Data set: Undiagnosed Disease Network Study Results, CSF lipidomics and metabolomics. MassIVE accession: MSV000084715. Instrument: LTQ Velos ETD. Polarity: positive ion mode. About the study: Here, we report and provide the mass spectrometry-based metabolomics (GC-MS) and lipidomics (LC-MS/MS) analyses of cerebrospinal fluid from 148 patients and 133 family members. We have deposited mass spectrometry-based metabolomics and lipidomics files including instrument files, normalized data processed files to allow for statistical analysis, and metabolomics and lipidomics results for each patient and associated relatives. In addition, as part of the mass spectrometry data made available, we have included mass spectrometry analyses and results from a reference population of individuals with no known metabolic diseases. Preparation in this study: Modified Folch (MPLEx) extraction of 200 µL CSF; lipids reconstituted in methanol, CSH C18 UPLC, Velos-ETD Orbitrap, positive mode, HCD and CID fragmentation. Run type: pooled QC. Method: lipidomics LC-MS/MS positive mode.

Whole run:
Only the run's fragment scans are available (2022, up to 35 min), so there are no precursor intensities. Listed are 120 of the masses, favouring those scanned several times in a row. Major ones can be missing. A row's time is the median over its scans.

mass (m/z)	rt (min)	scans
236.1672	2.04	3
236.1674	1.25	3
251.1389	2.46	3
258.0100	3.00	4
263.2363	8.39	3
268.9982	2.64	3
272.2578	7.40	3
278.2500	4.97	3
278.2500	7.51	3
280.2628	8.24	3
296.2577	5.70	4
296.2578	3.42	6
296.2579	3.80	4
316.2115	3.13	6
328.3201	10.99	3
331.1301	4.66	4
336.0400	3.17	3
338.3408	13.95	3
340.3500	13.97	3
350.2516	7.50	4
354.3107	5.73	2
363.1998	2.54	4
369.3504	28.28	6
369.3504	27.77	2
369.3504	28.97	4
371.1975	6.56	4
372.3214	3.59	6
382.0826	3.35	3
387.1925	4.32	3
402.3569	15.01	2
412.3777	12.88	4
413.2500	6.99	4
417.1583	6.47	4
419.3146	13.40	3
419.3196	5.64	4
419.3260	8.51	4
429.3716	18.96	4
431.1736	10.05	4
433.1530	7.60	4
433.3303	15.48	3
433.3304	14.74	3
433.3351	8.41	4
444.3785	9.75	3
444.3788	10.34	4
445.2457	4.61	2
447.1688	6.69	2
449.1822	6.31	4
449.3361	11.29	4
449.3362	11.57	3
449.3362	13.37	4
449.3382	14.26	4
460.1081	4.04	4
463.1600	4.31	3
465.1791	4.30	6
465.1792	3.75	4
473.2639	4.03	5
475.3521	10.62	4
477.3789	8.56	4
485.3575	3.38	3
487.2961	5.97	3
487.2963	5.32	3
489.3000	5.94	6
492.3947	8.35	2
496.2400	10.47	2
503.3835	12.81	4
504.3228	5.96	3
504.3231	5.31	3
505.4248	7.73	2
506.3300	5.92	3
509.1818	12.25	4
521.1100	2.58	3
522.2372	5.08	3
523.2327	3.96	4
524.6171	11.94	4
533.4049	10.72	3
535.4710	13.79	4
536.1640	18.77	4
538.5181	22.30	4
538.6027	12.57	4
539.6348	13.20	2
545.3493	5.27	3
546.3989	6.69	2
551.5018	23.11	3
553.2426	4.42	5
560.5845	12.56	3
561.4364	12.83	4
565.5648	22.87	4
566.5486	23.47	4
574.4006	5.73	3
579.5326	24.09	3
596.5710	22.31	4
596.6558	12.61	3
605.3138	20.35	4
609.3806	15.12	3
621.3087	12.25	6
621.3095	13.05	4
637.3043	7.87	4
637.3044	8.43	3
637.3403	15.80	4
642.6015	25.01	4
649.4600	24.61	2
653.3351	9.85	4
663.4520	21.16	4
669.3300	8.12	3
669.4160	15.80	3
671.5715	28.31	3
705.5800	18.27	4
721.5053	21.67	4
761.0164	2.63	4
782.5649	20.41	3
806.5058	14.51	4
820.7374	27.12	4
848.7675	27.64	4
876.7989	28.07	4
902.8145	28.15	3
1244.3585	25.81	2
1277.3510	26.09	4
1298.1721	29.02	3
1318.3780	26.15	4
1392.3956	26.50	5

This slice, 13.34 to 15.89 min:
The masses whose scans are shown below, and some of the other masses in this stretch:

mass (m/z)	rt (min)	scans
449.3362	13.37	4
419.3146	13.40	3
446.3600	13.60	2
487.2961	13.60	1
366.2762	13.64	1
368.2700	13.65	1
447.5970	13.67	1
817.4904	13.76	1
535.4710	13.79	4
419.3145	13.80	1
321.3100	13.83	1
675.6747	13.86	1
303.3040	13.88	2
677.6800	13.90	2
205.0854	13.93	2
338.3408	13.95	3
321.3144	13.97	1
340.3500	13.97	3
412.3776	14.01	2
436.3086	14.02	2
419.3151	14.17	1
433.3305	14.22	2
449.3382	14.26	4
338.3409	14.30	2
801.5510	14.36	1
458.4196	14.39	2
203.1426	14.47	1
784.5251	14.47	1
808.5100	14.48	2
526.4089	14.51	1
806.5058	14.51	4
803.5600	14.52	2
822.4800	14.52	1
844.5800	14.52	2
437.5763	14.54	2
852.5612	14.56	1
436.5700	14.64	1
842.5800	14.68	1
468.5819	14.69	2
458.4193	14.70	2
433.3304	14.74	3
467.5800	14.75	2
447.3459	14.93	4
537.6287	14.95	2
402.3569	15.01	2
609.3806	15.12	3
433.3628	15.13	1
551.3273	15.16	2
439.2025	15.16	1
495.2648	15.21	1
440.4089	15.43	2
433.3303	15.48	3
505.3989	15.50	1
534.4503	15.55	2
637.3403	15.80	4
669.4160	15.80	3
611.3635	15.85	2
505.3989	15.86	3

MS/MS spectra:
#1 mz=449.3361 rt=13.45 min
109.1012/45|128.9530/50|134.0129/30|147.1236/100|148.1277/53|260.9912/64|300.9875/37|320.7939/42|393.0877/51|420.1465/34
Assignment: Best ion formula, uncertain: C26H45N2O4+. This scan alone may not settle the call.

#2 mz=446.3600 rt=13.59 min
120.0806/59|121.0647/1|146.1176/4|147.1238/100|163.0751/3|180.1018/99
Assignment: Ion C28H48NO3+, likely [M+H]+ of C28H47NO3; structure open. Estimated probability 0.97. Likely class: Carboxylic acids and derivatives.
Ranked candidates for C28H47NO3 [M+H]+:
  methyl (2S)-2-(octadecanoylamino)-3-phenylpropanoate, CCCCCCCCCCCCCCCCCC(=O)NC(Cc1ccccc1)C(=O)OC (in silico): 0.11
  2-(nonadecanoylamino)-3-phenylpropanoic acid, CCCCCCCCCCCCCCCCCCC(=O)NC(Cc1ccccc1)C(=O)O (in silico): 0.04
  not listed: 0.85
Peak formulas, by exact mass:
  120.0806 C8H10N+
  146.1176 C7H16NO2+
  180.1018 C10H14NO2+

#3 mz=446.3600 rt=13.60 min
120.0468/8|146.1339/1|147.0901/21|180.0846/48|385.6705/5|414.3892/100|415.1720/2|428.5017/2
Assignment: Ion formula C28H48NO3+; adduct and structure open. This scan alone may not settle the call. Much of the strong signal is not assigned to this ion.

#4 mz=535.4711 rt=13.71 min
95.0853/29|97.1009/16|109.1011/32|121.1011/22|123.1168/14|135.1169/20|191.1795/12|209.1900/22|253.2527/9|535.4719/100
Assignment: Ion formula C34H63O4+; adduct and structure open. Estimated probability 0.95. Likely class: Glycerolipids.
Peak formulas, by exact mass:
  95.0853 C7H11+
  97.1009 C7H13+
  109.1011 C8H13+
  121.1011 C9H13+
  123.1168 C9H15+
  135.1169 C10H15+
  191.1795 C14H23+
  209.1900 C14H25O+
  253.2527 C17H33O+
  535.4719 C34H63O4+ (precursor)

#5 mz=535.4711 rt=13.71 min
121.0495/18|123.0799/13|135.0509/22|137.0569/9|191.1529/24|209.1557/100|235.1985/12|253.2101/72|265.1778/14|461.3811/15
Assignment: Ion formula C34H63O4+; adduct and structure open. This scan alone may not settle the call.

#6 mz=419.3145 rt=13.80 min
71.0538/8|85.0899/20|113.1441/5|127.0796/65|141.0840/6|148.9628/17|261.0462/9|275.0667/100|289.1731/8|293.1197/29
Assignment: Best ion formula, uncertain: C26H43O4+. This scan alone may not settle the call. Much of the strong signal is not assigned to this ion.

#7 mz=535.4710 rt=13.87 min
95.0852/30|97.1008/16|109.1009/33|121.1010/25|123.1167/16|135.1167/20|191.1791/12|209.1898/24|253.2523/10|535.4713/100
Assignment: Ion formula C34H63O4+; adduct and structure open. Estimated probability 0.95. Likely class: Glycerolipids.
Peak formulas, by exact mass:
  95.0852 C7H11+
  97.1008 C7H13+
  109.1009 C8H13+
  121.1010 C9H13+
  123.1167 C9H15+
  135.1167 C10H15+
  191.1791 C14H23+
  209.1898 C14H25O+
  253.2523 C17H33O+
  535.4713 C34H63O4+ (precursor)

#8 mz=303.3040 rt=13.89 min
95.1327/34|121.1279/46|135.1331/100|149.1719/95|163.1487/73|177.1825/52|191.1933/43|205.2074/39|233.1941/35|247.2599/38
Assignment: Ion formula C22H39+; adduct and structure open. This scan alone may not settle the call. Much of the strong signal is not assigned to this ion.

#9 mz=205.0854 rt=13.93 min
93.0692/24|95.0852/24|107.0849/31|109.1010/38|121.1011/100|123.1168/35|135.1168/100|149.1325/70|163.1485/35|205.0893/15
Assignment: Ion formula C12H13O3+; adduct and structure open.

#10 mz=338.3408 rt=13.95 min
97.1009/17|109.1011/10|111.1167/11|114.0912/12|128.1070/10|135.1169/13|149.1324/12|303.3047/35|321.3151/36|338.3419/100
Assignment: Lipid FA 22:1 amide (C22H43NO, [M+H]+), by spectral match. Class: fatty acid amide.
Peak formulas, by exact mass:
  97.1009 C7H13+
  109.1011 C8H13+
  111.1167 C8H15+
  114.0912 C6H12NO+
  128.1070 C7H14NO+
  135.1169 C10H15+
  149.1324 C11H17+
  303.3047 C22H39+ (loss of H2O + NH3)
  321.3151 C22H41O+ (loss of NH3)
  338.3419 C22H44NO+ (precursor)

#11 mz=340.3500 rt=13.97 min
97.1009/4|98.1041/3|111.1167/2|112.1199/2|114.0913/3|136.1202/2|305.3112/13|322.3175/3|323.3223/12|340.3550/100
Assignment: Small ions: 114.0913 C6H12NO+, 111.1167 C8H15+, 97.1009 C7H13+. No confident formula. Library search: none.

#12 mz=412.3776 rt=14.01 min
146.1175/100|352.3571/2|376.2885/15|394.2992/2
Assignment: Ion C25H50NO3+, likely [M+H]+ of C25H49NO3; structure open. Estimated probability 0.97.
Ranked candidates for C25H49NO3 [M+H]+:
  methyl 4-methyl-2-(octadecanoylamino)pentanoate, CCCCCCCCCCCCCCCCCC(=O)NC(CC(C)C)C(=O)OC: 0.12
  2-(octadecanoylamino)heptanoic acid, CCCCCCCCCCCCCCCCCC(=O)NC(CCCCC)C(=O)O: 0.04
  not listed: 0.84
Peak formulas, by exact mass:
  146.1175 C7H16NO2+

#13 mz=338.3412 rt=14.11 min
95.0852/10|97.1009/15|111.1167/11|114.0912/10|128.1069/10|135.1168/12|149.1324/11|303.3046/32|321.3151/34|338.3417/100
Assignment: Lipid FA 22:1 amide (C22H43NO, [M+H]+), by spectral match. Class: fatty acid amide.
Peak formulas, by exact mass:
  97.1009 C7H13+
  111.1167 C8H15+
  114.0912 C6H12NO+
  128.1069 C7H14NO+
  135.1168 C10H15+
  149.1324 C11H17+
  303.3046 C22H39+ (loss of H2O + NH3)
  321.3151 C22H41O+ (loss of NH3)
  338.3417 C22H44NO+ (precursor)

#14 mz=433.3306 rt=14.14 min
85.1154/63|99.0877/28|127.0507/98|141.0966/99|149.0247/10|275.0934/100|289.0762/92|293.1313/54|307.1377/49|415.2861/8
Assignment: Best ion formula, uncertain: C27H45O4+. This scan alone may not settle the call. Much of the strong signal is not assigned to this ion.

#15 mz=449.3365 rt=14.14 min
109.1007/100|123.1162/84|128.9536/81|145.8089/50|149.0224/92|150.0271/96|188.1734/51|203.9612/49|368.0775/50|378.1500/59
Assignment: Best ion formula, uncertain: C26H45N2O4+. This scan alone may not settle the call.

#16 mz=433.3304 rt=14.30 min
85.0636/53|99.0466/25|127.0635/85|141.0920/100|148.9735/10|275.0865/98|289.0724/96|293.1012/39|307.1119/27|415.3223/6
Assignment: Best ion formula, uncertain: C27H45O4+. This scan alone may not settle the call. Much of the strong signal is not assigned to this ion.

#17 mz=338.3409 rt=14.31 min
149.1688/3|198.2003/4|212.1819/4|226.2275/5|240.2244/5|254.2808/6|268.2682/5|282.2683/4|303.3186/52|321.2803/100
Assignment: Best ion formula, uncertain: C22H44NO+. This scan alone may not settle the call. Much of the strong signal is not assigned to this ion.

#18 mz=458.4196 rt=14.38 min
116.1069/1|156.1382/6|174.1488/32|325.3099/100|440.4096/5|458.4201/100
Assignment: Ion C27H56NO4+, likely [M+H]+ of C27H55NO4; structure open. Estimated probability 0.86. Likely class: Fatty Acyls.
Peak formulas, by exact mass:
  156.1382 C9H18NO+
  174.1488 C9H20NO2+
  325.3099 C21H41O2+
  440.4096 C27H54NO3+ (loss of H2O)
  458.4201 C27H56NO4+ (precursor)

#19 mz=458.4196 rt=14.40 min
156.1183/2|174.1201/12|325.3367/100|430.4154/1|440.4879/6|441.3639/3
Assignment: Ion formula C27H56NO4+; adduct and structure open. This scan alone may not settle the call.

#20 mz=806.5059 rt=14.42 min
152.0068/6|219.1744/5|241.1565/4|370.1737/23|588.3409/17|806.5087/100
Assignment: [M+Na]+ of C48H69N3O6; a weak lead is CC(C)Cc1cc(Cn2c(=O)n(Cc3cc(CC(C)C)c(O)c(C(C)(C)C)c3)c(=O)n(Cc3cc(CC(C)C)c(O)c(C(C)(C)C)c3)c2=O)cc(C(C)(C)C)c1O or something close to it. Estimated probability 0.51. Likely class: Benzene and substituted derivatives.
Peak formulas, by exact mass:
  152.0068 C3H3N3NaO3+
  219.1744 C15H23O+
  241.1565 C15H22NaO+
  370.1737 C18H25N3NaO4+
  806.5087 C48H69N3NaO6+ (precursor)

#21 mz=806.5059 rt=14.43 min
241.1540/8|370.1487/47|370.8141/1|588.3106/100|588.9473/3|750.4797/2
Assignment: Best ion formula, uncertain: C48H69N3NaO6+. This scan alone may not settle the call.

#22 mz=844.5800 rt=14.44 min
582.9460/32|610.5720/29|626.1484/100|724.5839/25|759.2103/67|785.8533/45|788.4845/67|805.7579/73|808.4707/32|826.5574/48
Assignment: Best ion formula, uncertain: C49H83NO8P+. This scan alone may not settle the call. Much of the strong signal is not assigned to this ion.

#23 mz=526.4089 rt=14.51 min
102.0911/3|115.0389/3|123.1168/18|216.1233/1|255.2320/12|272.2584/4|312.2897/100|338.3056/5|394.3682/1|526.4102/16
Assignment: Formula only (level 4): ion C30H56NO6+; adduct uncertain.
Peak formulas, by exact mass:
  123.1168 C9H15+
  255.2320 C16H31O2+
  312.2897 C19H38NO2+
  338.3056 C21H40NO2+
  526.4102 C30H56NO6+ (precursor)

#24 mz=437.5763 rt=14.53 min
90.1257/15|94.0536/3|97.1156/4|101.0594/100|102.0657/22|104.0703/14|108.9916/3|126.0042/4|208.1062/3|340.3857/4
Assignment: Small ions: 104.0703 C4H10NO2+, 101.0594 C5H9O2+. No confident formula. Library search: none.

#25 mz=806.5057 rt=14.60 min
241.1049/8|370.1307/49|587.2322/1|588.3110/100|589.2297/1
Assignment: Best ion formula, uncertain: C48H69N3NaO6+. This scan alone may not settle the call.

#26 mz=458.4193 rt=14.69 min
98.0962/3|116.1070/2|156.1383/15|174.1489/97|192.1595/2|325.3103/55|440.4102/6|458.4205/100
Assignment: Ion C27H56NO4+, likely [M+H]+ of C27H55NO4; structure open. Estimated probability 0.94. Likely class: Fatty Acyls.
Ranked candidates for C27H55NO4 [M+H]+:
  CCCCCCCCCCCCCCCCCC(=O)OC(C)CN(CC(C)O)CC(C)O (in silico): 0.10
  not listed: 0.90
Peak formulas, by exact mass:
  156.1383 C9H18NO+
  174.1489 C9H20NO2+
  325.3103 C21H41O2+
  440.4102 C27H54NO3+ (loss of H2O)
  458.4205 C27H56NO4+ (precursor)

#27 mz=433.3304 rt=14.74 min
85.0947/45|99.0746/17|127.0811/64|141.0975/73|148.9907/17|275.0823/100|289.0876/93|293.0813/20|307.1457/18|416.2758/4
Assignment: Best ion formula, uncertain: C27H45O4+. This scan alone may not settle the call. Much of the strong signal is not assigned to this ion.

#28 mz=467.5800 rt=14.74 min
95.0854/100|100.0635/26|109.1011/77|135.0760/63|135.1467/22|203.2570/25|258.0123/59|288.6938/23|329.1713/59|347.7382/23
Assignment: Small ions: 109.1011 C8H13+, 95.0854 C7H11+. No confident formula. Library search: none.

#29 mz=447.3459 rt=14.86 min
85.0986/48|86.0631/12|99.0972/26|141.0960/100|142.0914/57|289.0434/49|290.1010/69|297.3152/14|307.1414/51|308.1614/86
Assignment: Best ion formula, uncertain: C28H47O4+. This scan alone may not settle the call. Much of the strong signal is not assigned to this ion.

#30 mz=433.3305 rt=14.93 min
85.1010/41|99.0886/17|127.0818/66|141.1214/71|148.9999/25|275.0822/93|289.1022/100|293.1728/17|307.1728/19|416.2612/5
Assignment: Best ion formula, uncertain: C27H45O4+. This scan alone may not settle the call. Much of the strong signal is not assigned to this ion.

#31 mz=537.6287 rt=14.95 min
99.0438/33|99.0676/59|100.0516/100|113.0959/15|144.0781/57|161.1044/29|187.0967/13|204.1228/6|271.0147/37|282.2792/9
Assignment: Small ions: 113.0959 C7H13O+, 99.0438 C5H7O2+. No confident formula. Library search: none.

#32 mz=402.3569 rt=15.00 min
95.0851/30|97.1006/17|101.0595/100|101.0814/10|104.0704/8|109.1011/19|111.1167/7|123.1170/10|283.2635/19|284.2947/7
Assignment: Ion formula C23H48NO4+; adduct and structure open. Estimated probability 0.97.
Peak formulas, by exact mass:
  95.0851 C7H11+
  97.1006 C7H13+
  101.0595 C5H9O2+
  109.1011 C8H13+
  111.1167 C8H15+
  123.1170 C9H15+
  283.2635 C18H35O2+
  284.2947 C18H38NO+

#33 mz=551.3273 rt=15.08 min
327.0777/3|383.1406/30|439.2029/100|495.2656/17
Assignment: Tentatively bis(2,4-ditert-butylphenyl) phenyl phosphate, CC(C)(C)c1ccc(OP(=O)(Oc2ccccc2)Oc2ccc(C(C)(C)C)cc2C(C)(C)C)c(C(C)(C)C)c1 (C34H47O4P, [M+H]+). Estimated probability 0.55. Likely class: Organic phosphoric acids and derivatives.
Ranked candidates for C34H47O4P [M+H]+:
  bis(2,4-ditert-butylphenyl) phenyl phosphate, CC(C)(C)c1ccc(OP(=O)(Oc2ccccc2)Oc2ccc(C(C)(C)C)cc2C(C)(C)C)c(C(C)(C)C)c1: 0.55
  not listed: 0.45
Peak formulas, by exact mass:
  383.1406 C22H24O4P+
  439.2029 C26H32O4P+
  495.2656 C30H40O4P+ (loss of C4H8)

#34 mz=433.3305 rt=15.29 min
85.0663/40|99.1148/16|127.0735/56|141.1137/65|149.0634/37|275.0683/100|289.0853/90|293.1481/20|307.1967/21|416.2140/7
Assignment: Best ion formula, uncertain: C27H45O4+. This scan alone may not settle the call. Much of the strong signal is not assigned to this ion.

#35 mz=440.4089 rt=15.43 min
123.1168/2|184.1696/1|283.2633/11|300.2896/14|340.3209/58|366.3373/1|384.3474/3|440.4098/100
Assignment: Ion C27H54NO3+, likely [M+H]+ of C27H53NO3; structure open. Estimated probability 0.93.
Ranked candidates for C27H53NO3 [M+H]+:
  CCCCCCCCCCCCCCCC(=O)OCCN1C(C)(C)CC(O)CC1(C)C (in silico): 0.20
  not listed: 0.80
Peak formulas, by exact mass:
  283.2633 C18H35O2+
  300.2896 C18H38NO2+
  340.3209 C21H42NO2+
  384.3474 C23H46NO3+ (loss of C4H8)
  440.4098 C27H54NO3+ (precursor)

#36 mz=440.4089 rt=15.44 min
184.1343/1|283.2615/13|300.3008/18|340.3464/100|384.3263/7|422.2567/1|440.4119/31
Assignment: Ion formula C27H54NO3+; adduct and structure open. This scan alone may not settle the call. Much of the strong signal is not assigned to this ion.

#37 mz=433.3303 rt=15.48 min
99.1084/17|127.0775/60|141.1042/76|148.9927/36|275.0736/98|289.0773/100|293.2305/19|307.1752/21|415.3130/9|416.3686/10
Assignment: Best ion formula, uncertain: C27H45O4+. This scan alone may not settle the call. Much of the strong signal is not assigned to this ion.

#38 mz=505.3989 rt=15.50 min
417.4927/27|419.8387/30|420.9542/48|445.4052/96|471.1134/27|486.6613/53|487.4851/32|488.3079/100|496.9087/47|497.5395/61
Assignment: Best ion formula, uncertain: C30H53N2O4+. This scan alone may not settle the call. Much of the strong signal is not assigned to this ion.

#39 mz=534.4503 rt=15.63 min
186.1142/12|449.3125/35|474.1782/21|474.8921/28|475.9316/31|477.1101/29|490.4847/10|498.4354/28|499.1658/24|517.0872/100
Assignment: Best ion formula, uncertain: C33H60NO4+. This scan alone may not settle the call. Much of the strong signal is not assigned to this ion.

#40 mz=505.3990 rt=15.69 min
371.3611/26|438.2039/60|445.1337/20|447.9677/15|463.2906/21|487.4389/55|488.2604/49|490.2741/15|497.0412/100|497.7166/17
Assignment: Best ion formula, uncertain: C30H53N2O4+. This scan alone may not settle the call. Much of the strong signal is not assigned to this ion.

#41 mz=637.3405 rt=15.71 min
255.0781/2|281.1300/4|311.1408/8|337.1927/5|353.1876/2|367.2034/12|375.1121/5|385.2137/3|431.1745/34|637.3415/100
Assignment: Formula candidates: C34H55O7P2+, score 0.72. The first would be C34H54O7P2 as [M+H]+. If C34H55O7P2+: fragment formulas: 431.1745 C20H33O6P2+, 375.1121 C16H25O6P2+, 367.2034 C20H32O4P+, 353.1876 C19H30O4P+, 337.1927 C19H30O3P+, 311.1408 C16H24O4P+, 281.1300 C15H22O3P+, 255.0781 C12H16O4P+. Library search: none.

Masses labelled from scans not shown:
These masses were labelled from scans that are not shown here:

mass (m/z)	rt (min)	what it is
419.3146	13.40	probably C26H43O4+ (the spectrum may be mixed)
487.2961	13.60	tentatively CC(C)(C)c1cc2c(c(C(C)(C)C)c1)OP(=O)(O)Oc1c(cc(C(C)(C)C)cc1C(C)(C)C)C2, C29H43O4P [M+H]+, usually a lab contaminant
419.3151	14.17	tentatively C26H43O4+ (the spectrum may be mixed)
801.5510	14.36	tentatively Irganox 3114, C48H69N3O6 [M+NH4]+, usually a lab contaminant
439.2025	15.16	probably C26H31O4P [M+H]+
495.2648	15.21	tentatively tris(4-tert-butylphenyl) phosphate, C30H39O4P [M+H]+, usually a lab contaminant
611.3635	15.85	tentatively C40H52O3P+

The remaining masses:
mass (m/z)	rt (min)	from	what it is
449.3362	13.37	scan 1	tentatively C26H45N2O4+
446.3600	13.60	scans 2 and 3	probably C28H47NO3 [M+H]+
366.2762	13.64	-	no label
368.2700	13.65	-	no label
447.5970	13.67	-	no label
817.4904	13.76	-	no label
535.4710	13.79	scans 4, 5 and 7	C34H63O4+
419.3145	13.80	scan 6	tentatively C26H43O4+ (the spectrum may be mixed)
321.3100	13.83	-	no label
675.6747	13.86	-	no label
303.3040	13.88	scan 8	probably C22H39+ (the spectrum may be mixed)
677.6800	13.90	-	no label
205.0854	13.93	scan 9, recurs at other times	probably C12H13O3+ (perhaps background, or a peak's tail)
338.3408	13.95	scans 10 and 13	putatively FA 22:1 amide, C22H43NO [M+H]+, usually a lab contaminant
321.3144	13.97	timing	probably [M+H-NH3]+ of the molecule that gives 338.3408 (putatively FA 22:1 amide), usually a lab contaminant
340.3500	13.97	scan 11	no label
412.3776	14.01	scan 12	probably C25H49NO3 [M+H]+
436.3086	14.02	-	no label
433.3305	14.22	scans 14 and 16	tentatively C27H45O4+ (the spectrum may be mixed)
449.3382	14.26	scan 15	tentatively C26H45N2O4+
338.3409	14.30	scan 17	tentatively C22H44NO+ (the spectrum may be mixed)
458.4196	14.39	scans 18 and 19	probably C27H55NO4 [M+H]+
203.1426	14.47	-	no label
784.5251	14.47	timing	probably [M+H]+ of the molecule that gives 806.5058 (C48H69N3O6), usually a lab contaminant
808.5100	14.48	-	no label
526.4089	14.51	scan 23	C30H56NO6+
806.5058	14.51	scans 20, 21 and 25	tentatively CC(C)Cc1cc(Cn2c(=O)n(Cc3cc(CC(C)C)c(O)c(C(C)(C)C)c3)c(=O)n(Cc3cc(CC(C)C)c(O)c(C(C)(C)C)c3)c2=O)cc(C(C)(C)C)c1O or an isomer, C48H69N3O6 [M+Na]+, usually a lab contaminant
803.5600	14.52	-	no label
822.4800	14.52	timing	probably [M+K]+ of the molecule that gives 806.5058 (C48H69N3O6), usually a lab contaminant
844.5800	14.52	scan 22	tentatively C49H83NO8P+ (the spectrum may be mixed)
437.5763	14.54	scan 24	no label
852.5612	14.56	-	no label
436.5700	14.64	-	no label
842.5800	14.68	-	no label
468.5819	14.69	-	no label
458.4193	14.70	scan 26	probably C27H55NO4 [M+H]+
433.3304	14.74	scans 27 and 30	tentatively C27H45O4+ (the spectrum may be mixed)
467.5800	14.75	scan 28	no label
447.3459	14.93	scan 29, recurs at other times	tentatively C28H47O4+ (the spectrum may be mixed) (perhaps background, or a peak's tail)
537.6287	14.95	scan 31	no label
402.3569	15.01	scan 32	C23H48NO4+
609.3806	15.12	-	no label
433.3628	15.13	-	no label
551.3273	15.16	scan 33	tentatively bis(2,4-ditert-butylphenyl) phenyl phosphate, C34H47O4P [M+H]+, usually a lab contaminant
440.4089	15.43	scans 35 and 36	probably C27H53NO3 [M+H]+
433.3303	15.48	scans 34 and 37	tentatively C27H45O4+ (the spectrum may be mixed)
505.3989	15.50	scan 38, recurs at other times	tentatively C30H53N2O4+ (the spectrum may be mixed) (perhaps background, or a peak's tail)
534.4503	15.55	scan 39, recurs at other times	tentatively C33H60NO4+ (the spectrum may be mixed) (perhaps background, or a peak's tail)
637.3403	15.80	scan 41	no label
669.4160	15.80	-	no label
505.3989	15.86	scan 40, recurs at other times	tentatively C30H53N2O4+ (the spectrum may be mixed) (perhaps background, or a peak's tail)

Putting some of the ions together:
- At 13.95 min, 2 masses probably come from one molecule, putatively FA 22:1 amide (C22H43NO), usually a lab contaminant: 338.3408 [M+H]+ and 321.3144 [M+H-NH3]+.
- At 14.51 min, 3 masses probably come from one molecule, tentatively CC(C)Cc1cc(Cn2c(=O)n(Cc3cc(CC(C)C)c(O)c(C(C)(C)C)c3)c(=O)n(Cc3cc(CC(C)C)c(O)c(C(C)(C)C)c3)c2=O)cc(C(C)(C)C)c1O or an isomer (C48H69N3O6), usually a lab contaminant: 806.5058 [M+Na]+, 784.5251 [M+H]+ and 822.4800 [M+K]+.